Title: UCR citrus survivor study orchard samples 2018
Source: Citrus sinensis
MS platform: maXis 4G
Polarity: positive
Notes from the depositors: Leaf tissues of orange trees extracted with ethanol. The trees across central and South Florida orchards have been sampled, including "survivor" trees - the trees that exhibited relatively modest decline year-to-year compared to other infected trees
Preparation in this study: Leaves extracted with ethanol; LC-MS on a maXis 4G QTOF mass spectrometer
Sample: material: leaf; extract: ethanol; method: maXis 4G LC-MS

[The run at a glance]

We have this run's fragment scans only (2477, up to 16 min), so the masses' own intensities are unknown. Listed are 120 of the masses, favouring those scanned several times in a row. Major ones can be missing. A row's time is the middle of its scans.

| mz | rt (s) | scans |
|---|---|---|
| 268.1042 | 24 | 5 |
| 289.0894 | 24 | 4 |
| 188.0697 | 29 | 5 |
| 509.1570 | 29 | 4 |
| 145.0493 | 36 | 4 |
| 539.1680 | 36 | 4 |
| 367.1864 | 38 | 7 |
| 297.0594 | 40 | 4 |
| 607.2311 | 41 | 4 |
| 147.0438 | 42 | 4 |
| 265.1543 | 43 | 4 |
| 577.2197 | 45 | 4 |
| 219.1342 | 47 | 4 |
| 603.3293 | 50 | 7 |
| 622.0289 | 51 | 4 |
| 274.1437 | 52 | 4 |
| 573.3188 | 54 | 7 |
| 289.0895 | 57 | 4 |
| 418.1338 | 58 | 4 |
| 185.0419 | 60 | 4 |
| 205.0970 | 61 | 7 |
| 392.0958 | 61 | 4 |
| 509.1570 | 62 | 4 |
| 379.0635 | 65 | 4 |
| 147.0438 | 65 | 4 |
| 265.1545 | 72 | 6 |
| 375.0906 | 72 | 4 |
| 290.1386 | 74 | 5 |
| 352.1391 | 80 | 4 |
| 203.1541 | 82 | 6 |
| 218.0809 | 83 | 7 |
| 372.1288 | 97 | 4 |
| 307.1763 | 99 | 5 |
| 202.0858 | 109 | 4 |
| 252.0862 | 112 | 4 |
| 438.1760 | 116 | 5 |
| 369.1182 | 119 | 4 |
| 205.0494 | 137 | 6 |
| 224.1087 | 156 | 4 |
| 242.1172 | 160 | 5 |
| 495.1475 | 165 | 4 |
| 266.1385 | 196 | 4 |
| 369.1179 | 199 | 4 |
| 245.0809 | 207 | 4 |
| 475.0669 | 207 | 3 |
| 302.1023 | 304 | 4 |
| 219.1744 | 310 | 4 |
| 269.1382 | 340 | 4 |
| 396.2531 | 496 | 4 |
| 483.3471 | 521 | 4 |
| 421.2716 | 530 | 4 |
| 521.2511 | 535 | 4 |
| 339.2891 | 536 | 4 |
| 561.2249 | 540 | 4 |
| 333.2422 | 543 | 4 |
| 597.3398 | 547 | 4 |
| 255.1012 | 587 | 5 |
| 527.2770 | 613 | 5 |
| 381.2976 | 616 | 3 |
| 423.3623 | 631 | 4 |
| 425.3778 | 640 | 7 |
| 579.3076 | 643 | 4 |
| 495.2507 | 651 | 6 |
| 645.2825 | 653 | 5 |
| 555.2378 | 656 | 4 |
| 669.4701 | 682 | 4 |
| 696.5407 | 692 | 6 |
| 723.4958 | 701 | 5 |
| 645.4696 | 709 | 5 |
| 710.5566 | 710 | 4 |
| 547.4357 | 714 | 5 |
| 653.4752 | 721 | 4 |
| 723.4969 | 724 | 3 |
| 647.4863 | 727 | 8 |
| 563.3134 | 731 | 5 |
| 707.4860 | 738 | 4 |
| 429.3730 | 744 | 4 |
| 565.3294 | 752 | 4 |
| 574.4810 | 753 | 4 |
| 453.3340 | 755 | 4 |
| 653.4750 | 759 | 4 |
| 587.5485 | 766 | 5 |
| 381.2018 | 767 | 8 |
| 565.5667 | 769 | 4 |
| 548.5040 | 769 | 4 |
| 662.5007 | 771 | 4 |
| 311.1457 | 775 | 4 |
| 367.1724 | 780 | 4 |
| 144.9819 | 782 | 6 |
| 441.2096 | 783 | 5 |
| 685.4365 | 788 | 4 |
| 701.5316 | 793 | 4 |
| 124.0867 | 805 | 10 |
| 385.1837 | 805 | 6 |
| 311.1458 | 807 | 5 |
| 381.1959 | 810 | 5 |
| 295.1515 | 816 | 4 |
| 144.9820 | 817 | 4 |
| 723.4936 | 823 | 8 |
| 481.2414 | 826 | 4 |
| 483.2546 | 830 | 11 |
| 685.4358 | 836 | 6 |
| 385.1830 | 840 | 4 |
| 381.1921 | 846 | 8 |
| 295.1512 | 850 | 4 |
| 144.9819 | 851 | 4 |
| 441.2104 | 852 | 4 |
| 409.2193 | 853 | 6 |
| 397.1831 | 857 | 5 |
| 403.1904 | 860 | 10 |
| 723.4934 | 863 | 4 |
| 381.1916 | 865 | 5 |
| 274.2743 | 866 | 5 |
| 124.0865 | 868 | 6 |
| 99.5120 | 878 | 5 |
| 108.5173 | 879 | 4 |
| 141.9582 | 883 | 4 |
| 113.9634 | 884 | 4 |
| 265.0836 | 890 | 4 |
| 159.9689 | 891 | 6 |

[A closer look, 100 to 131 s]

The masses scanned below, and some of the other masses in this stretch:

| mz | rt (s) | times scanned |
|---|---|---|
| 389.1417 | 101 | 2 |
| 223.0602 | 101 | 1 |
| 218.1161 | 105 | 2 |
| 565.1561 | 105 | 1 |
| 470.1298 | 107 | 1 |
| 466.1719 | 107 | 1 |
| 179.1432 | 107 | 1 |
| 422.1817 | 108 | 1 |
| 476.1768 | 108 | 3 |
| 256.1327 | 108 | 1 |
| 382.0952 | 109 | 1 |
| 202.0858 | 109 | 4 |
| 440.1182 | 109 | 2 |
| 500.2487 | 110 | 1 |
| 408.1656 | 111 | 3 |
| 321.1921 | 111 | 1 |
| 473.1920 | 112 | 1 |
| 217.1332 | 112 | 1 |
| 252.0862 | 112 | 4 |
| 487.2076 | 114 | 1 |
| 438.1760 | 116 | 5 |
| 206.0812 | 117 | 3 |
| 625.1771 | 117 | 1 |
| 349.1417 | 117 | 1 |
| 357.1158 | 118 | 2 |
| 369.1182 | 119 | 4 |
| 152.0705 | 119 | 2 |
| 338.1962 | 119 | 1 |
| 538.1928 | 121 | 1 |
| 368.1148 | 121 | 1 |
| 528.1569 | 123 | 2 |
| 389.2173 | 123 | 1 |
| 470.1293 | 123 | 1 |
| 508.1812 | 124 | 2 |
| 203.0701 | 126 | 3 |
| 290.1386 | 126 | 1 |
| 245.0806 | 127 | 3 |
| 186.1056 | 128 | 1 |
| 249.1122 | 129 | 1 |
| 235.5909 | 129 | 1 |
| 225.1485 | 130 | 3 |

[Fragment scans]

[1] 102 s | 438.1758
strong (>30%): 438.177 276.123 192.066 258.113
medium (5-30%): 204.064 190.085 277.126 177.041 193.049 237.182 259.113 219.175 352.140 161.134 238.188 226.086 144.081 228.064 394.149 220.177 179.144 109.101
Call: Likely formula C21H27NO9 ([M+H]+, ion C21H28NO9+). A better scan would help confirm this.
Fragment ions:
109.101 C8H13+
144.081 C10H10N+
177.041 C9H7NO3+•
179.144 C12H19O+
190.085 C11H12NO2+
193.049 C10H9O4+
204.064 C11H10NO3+
226.086 C14H12NO2+
228.064 C13H10NO3+
276.123 C15H18NO4+
352.140 C17H22NO7+
394.149 C19H24NO8+
438.177 C21H28NO9+ precursor

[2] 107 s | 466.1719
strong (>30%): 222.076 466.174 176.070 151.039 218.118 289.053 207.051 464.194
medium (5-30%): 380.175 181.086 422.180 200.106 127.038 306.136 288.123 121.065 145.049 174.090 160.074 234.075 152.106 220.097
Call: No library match. No formula scored well. Losses from the precursor: CO2 to 422.180. Fragments with one fitting formula: 121.065 C8H9O+.

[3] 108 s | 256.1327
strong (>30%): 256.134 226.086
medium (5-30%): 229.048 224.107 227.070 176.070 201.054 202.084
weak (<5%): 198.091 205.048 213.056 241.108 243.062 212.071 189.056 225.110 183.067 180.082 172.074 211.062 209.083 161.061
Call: Ion formula C16H18NO2+; adduct and structure open.
Fragment ions:
172.074 C11H10NO+
176.070 C10H10NO2+
198.091 C13H12NO+
224.107 C15H14NO+
226.086 C14H12NO2+
256.134 C16H18NO2+ precursor

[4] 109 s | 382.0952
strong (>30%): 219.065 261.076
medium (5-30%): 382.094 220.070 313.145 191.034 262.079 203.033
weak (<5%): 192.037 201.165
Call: Tentative composition C17H20NO7S+.
Fragment ions:
191.034 C10H7O4+
203.033 C11H7O4+
219.065 C12H11O4+
261.076 C14H13O5+
382.094 C17H20NO7S+ precursor

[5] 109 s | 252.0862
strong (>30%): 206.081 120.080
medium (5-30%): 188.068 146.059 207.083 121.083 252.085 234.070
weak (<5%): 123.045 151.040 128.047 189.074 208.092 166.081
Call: [M+H]+ of C12H13NO5; best candidate, uncertain: n-carboxyacetyl-d-phenylalanine, O=C(O)CC(=O)NC(Cc1ccccc1)C(=O)O. A better scan would help confirm this.
Chance of each structure for C12H13NO5 [M+H]+:
63% n-carboxyacetyl-d-phenylalanine, O=C(O)CC(=O)NC(Cc1ccccc1)C(=O)O
37% none of these
Fragment ions:
120.080 C8H10N+
146.059 C9H8NO+
151.040 C8H7O3+
206.081 C11H12NO3+

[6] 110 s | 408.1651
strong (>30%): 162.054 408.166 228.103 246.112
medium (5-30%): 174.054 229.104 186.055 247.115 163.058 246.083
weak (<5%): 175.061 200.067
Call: Likely formula C20H25NO8 ([M+H]+, ion C20H26NO8+).
Fragment ions:
162.054 C9H8NO2+
174.054 C10H8NO2+
186.055 C11H8NO2+
228.103 C14H14NO2+
246.112 C14H16NO3+
408.166 C20H26NO8+ precursor

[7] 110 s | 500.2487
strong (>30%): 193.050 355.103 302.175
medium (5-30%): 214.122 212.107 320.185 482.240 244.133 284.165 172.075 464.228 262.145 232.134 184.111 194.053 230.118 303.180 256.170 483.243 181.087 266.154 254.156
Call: Tentative composition C24H38NO10+.
Fragment ions:
172.075 C11H10NO+
184.111 C13H14N+
193.050 C10H9O4+
212.107 C14H14NO+
214.122 C14H16NO+
244.133 C15H18NO2+
256.170 C17H22NO+
266.154 C18H20NO+
302.175 C18H24NO3+
320.185 C18H26NO4+
355.103 C16H19O9+
464.228 C24H34NO8+

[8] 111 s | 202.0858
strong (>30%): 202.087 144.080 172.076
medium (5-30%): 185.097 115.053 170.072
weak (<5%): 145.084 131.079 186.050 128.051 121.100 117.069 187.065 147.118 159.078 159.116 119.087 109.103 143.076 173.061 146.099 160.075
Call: Tentative composition C12H12NO2+. A better scan would help confirm this.
Fragment ions:
115.053 C9H7+
117.069 C9H9+
144.080 C10H10N+
160.075 C10H10NO+
172.076 C11H10NO+
202.087 C12H12NO2+ precursor

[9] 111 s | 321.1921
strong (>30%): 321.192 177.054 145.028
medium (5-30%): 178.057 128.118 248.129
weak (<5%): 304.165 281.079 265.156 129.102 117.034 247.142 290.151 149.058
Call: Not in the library, but it fragments like Feruloyl agmatine (COc1cc(C=CC(=O)NCCCCN=C(N)N)ccc1O) offset by +14.0157 = +CH2. That gives C16H24N4O3 ([M+H]+). Suggests one more CH2 (methylated form or homolog). The formula is firmer than the structure.
Fragment ions:
128.118 C6H14N3+
129.102 C6H13N2O+
145.028 C9H5O2+
177.054 C10H9O3+
248.129 C14H18NO3+
304.165 C16H22N3O3+
321.192 C16H25N4O3+ precursor

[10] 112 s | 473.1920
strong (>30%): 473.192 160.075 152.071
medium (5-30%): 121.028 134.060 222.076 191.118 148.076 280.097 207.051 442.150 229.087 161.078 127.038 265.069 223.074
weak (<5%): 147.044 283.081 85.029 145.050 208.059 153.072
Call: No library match. No formula scored well. Losses from the precursor: CH5N to 442.150. Fragments with one fitting formula: 152.071 C8H10NO2+, 85.029 C4H5O2+.

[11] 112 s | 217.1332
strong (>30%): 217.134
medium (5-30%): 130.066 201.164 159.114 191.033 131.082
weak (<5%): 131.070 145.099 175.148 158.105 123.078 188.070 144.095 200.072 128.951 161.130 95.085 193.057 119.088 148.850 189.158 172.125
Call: Tentative composition C13H17N2O+.

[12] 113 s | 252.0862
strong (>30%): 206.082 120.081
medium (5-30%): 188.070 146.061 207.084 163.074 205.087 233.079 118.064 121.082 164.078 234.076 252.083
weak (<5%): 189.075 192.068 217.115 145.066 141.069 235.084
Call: [M+H]+ of C12H13NO5, probably n-carboxyacetyl-d-phenylalanine, O=C(O)CC(=O)NC(Cc1ccccc1)C(=O)O. Class: Carboxylic acids and derivatives.
Chance of each structure for C12H13NO5 [M+H]+:
72% n-carboxyacetyl-d-phenylalanine, O=C(O)CC(=O)NC(Cc1ccccc1)C(=O)O
28% none of these
Fragment ions:
118.064 C8H8N+
120.081 C8H10N+ phenylalanine immonium
146.061 C9H8NO+
188.070 C11H10NO2+
206.082 C11H12NO3+
234.076 C12H12NO4+

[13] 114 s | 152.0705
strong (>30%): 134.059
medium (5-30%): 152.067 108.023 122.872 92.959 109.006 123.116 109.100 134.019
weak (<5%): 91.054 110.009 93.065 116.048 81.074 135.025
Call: Likely formula C8H9NO2 ([M+H]+, ion C8H10NO2+).
Chance of each structure for C8H9NO2 [M+H]+:
39% N-Methylanthranilic Acid, CNc1ccccc1C(=O)O
5% (2-carboxyphenyl)-methanidylazanium, [CH2-][NH2+]c1ccccc1C(=O)O
3% 2-Amino-3-methylbenzoic acid, Cc1cccc(C(=O)O)c1N
53% none of these
Fragment ions:
91.054 C7H7+
134.059 C8H8NO+

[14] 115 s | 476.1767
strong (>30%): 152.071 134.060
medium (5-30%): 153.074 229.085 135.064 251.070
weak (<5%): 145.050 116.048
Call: Ion formula C20H30NO12+; adduct and structure open.
Fragment ions:
134.060 C8H8NO+
145.050 C6H9O4+
152.071 C8H10NO2+
229.085 C14H13O3+
251.070 C16H11O3+

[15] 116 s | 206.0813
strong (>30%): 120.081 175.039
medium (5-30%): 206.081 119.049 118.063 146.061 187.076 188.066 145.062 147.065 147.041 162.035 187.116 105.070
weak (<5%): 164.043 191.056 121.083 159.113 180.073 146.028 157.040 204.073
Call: Likely formula C11H11NO3 ([M+H]+, ion C11H12NO3+). A better scan would help confirm this.
Fragment ions:
105.070 C8H9+
119.049 C8H7O+
120.081 C8H10N+
175.039 C10H7O3+
206.081 C11H12NO3+ precursor

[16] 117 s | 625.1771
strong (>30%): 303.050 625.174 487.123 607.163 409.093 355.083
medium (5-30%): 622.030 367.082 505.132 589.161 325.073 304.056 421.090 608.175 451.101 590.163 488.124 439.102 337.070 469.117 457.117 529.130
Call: Ion formula C28H33O16+; adduct and structure open.
Fragment ions:
303.050 C15H11O7+
337.070 C19H13O6+
367.082 C20H15O7+
457.117 C16H25O15+
469.117 C17H25O15+
487.123 C24H23O11+
505.132 C24H25O12+
590.163 C28H30O14+•
607.163 C28H31O15+
608.175 C28H32O15+•
625.174 C28H33O16+ precursor

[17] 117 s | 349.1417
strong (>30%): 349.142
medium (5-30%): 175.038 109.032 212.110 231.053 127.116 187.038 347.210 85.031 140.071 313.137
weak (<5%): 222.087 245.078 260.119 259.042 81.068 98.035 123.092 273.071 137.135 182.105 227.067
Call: Ion formula C20H22NaO4+; adduct and structure open. This ion alone may not settle the call.

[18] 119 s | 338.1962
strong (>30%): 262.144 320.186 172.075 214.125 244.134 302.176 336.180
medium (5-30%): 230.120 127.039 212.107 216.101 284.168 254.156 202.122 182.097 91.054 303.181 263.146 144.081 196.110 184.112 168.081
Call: Tentative composition C18H28NO5+.
Fragment ions:
91.054 C7H7+
127.039 C6H7O3+
144.081 C10H10N+
168.081 C12H10N+
172.075 C11H10NO+
184.112 C13H14N+
196.110 C11H16O3+•
202.122 C13H16NO+
244.134 C15H18NO2+
262.144 C15H20NO3+
302.176 C18H24NO3+
320.186 C18H26NO4+

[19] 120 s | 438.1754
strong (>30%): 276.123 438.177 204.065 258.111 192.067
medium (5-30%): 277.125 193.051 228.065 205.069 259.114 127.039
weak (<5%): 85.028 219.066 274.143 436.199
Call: Likely formula C21H27NO9 ([M+H]+, ion C21H28NO9+).
Fragment ions:
85.028 C4H5O2+
127.039 C6H7O3+
193.051 C13H7NO+•
204.065 C11H10NO3+
228.065 C13H10NO3+
258.111 C15H16NO3+
274.143 C16H20NO3+
276.123 C15H18NO4+
438.177 C21H28NO9+ precursor

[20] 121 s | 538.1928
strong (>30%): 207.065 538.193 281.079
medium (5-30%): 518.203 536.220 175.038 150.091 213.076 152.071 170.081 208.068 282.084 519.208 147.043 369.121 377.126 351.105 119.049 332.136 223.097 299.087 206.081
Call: Likely formula C25H31NO12 ([M+H]+, ion C25H32NO12+).
Chance of each structure for C25H31NO12 [M+H]+:
18% COc1cc(C=CC(=O)OCC2OC(OCc3cnc(C)c(O)c3CO)C(O)C(O)C2O)cc(OC)c1O (in silico)
82% none of these
Fragment ions:
119.049 C8H7O+
147.043 C9H7O2+
150.091 C9H12NO+
152.071 C8H10NO2+
170.081 C8H12NO3+
175.038 C10H7O3+
206.081 C11H12NO3+
207.065 C11H11O4+
213.076 C10H13O5+
223.097 C12H15O4+
538.193 C25H32NO12+ precursor

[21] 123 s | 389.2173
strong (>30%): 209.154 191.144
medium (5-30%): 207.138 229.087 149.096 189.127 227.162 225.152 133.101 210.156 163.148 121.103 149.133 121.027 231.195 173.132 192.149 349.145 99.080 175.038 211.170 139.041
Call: Likely formula C19H32O8 ([M+H]+, ion C19H33O8+).
Fragment ions:
99.080 C6H11O+
121.027 C7H5O2+
133.101 C10H13+
149.096 C10H13O+
163.148 C12H19+
173.132 C13H17+
175.038 C10H7O3+
189.127 C13H17O+
191.144 C13H19O+
207.138 C13H19O2+
209.154 C13H21O2+
211.170 C13H23O2+
231.195 C13H27O3+

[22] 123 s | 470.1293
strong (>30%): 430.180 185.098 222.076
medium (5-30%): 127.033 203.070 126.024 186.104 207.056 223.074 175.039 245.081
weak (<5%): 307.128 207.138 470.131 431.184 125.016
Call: Tentative composition C20H24NO12+. A better scan would help confirm this. Much of the strong signal is not assigned to this ion.

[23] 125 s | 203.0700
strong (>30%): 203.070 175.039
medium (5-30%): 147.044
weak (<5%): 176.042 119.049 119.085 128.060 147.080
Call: Likely formula C12H10O3 ([M+H]+, ion C12H11O3+).
Chance of each structure for C12H10O3 [M+H]+:
34% 7-hydroxy-8-prop-2-enylchromen-2-one, C=CCc1c(O)ccc2ccc(=O)oc12
7% 8-methyl-8,9-dihydrofuro[2,3-h]chromen-2-one, CC1Cc2c(ccc3ccc(=O)oc23)O1
5% 6-hydroxy-5-prop-2-enylchromen-4-one, C=CCc1c(O)ccc2occc(=O)c12
4% 6-hydroxy-5-prop-2-enylchromen-2-one, C=CCc1c(O)ccc2oc(=O)ccc12
4% 7-allyloxycoumarin, C=CCOc1ccc2ccc(=O)oc2c1
46% none of these
Fragment ions:
147.044 C9H7O2+
175.039 C10H7O3+
203.070 C12H11O3+ precursor

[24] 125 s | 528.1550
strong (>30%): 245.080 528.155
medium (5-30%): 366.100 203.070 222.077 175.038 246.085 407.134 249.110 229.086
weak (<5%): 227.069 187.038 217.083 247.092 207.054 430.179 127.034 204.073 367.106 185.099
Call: Likely formula C23H29NO11S ([M+H]+, ion C23H30NO11S+). A better scan would help confirm this.
Chance of each structure for C23H29NO11S [M+H]+:
12% CC1(C)Oc2ccc3ccc(=O)oc3c2C(SCC(N)C(=O)O)C1OC1OC(CO)C(O)C(O)C1O (in silico)
88% none of these
Fragment ions:
175.038 C10H7O3+
187.038 C11H7O3+
203.070 C12H11O3+
222.077 C11H12NO4+
227.069 C14H11O3+
229.086 C14H13O3+
245.080 C14H13O4+
249.110 C14H17O4+
366.100 C17H20NO6S+
407.134 C20H23O9+
528.155 C23H30NO11S+ precursor

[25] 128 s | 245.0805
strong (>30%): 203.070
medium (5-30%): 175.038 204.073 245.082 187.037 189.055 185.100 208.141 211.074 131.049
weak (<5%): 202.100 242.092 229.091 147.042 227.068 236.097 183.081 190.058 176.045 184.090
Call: Ion formula C14H13O4+; adduct and structure open. This ion alone may not settle the call.
Fragment ions:
131.049 C9H7O+
175.038 C10H7O3+
189.055 C11H9O3+
203.070 C12H11O3+
245.082 C14H13O4+ precursor

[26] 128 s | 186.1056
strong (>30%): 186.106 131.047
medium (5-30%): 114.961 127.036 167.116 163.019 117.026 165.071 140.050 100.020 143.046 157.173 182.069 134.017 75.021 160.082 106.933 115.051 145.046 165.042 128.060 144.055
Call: Ion formula C8H16N3S+; adduct and structure open. Possibly formed in the source. Much of the strong signal is not assigned to this ion.

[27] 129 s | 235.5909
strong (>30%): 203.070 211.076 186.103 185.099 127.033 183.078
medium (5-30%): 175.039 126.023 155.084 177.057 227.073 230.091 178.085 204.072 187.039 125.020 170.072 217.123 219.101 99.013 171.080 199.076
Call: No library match. No formula scored well.

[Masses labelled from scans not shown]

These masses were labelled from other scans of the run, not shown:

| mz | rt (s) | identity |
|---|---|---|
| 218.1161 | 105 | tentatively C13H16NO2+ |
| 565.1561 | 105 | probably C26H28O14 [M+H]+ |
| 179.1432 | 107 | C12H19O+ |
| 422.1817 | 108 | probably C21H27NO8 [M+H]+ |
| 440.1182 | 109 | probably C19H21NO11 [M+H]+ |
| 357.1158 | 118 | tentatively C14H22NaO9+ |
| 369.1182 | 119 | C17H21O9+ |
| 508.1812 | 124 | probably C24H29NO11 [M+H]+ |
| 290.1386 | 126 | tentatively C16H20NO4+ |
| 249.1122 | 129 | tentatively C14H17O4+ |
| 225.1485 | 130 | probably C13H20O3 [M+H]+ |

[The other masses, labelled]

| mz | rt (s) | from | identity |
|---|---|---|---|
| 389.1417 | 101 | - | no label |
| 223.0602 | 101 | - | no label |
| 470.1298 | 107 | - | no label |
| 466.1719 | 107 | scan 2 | no label |
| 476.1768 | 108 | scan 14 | C20H30NO12+ |
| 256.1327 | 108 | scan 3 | C16H18NO2+ |
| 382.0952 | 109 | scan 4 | tentatively C17H20NO7S+ |
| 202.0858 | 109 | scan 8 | tentatively C12H12NO2+ |
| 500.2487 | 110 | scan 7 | tentatively C24H38NO10+ |
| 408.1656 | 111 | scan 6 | probably C20H25NO8 [M+H]+ |
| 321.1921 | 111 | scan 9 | probably C16H24N4O3 [M+H]+ |
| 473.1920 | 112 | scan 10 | no label |
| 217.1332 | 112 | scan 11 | tentatively C13H17N2O+ |
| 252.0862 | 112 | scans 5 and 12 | likely n-carboxyacetyl-d-phenylalanine, C12H13NO5 [M+H]+ |
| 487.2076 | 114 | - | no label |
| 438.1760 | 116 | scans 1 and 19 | probably C21H27NO9 [M+H]+ |
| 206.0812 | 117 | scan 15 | probably C11H11NO3 [M+H]+ |
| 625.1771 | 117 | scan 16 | C28H33O16+ |
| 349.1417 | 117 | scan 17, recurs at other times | probably C20H22NaO4+ (perhaps background, or a peak's tail) |
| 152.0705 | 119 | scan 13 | probably C8H9NO2 [M+H]+ |
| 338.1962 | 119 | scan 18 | tentatively C18H28NO5+ |
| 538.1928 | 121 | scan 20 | probably C25H31NO12 [M+H]+ |
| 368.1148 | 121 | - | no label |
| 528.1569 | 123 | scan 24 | probably C23H29NO11S [M+H]+ |
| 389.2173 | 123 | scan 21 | probably C19H32O8 [M+H]+ |
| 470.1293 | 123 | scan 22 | tentatively C20H24NO12+ (the spectrum may be mixed) |
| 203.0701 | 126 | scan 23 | probably C12H10O3 [M+H]+ |
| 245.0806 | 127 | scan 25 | probably C14H13O4+ |
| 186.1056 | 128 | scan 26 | probably C8H16N3S+ (the spectrum may be mixed) |
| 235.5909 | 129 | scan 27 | no label |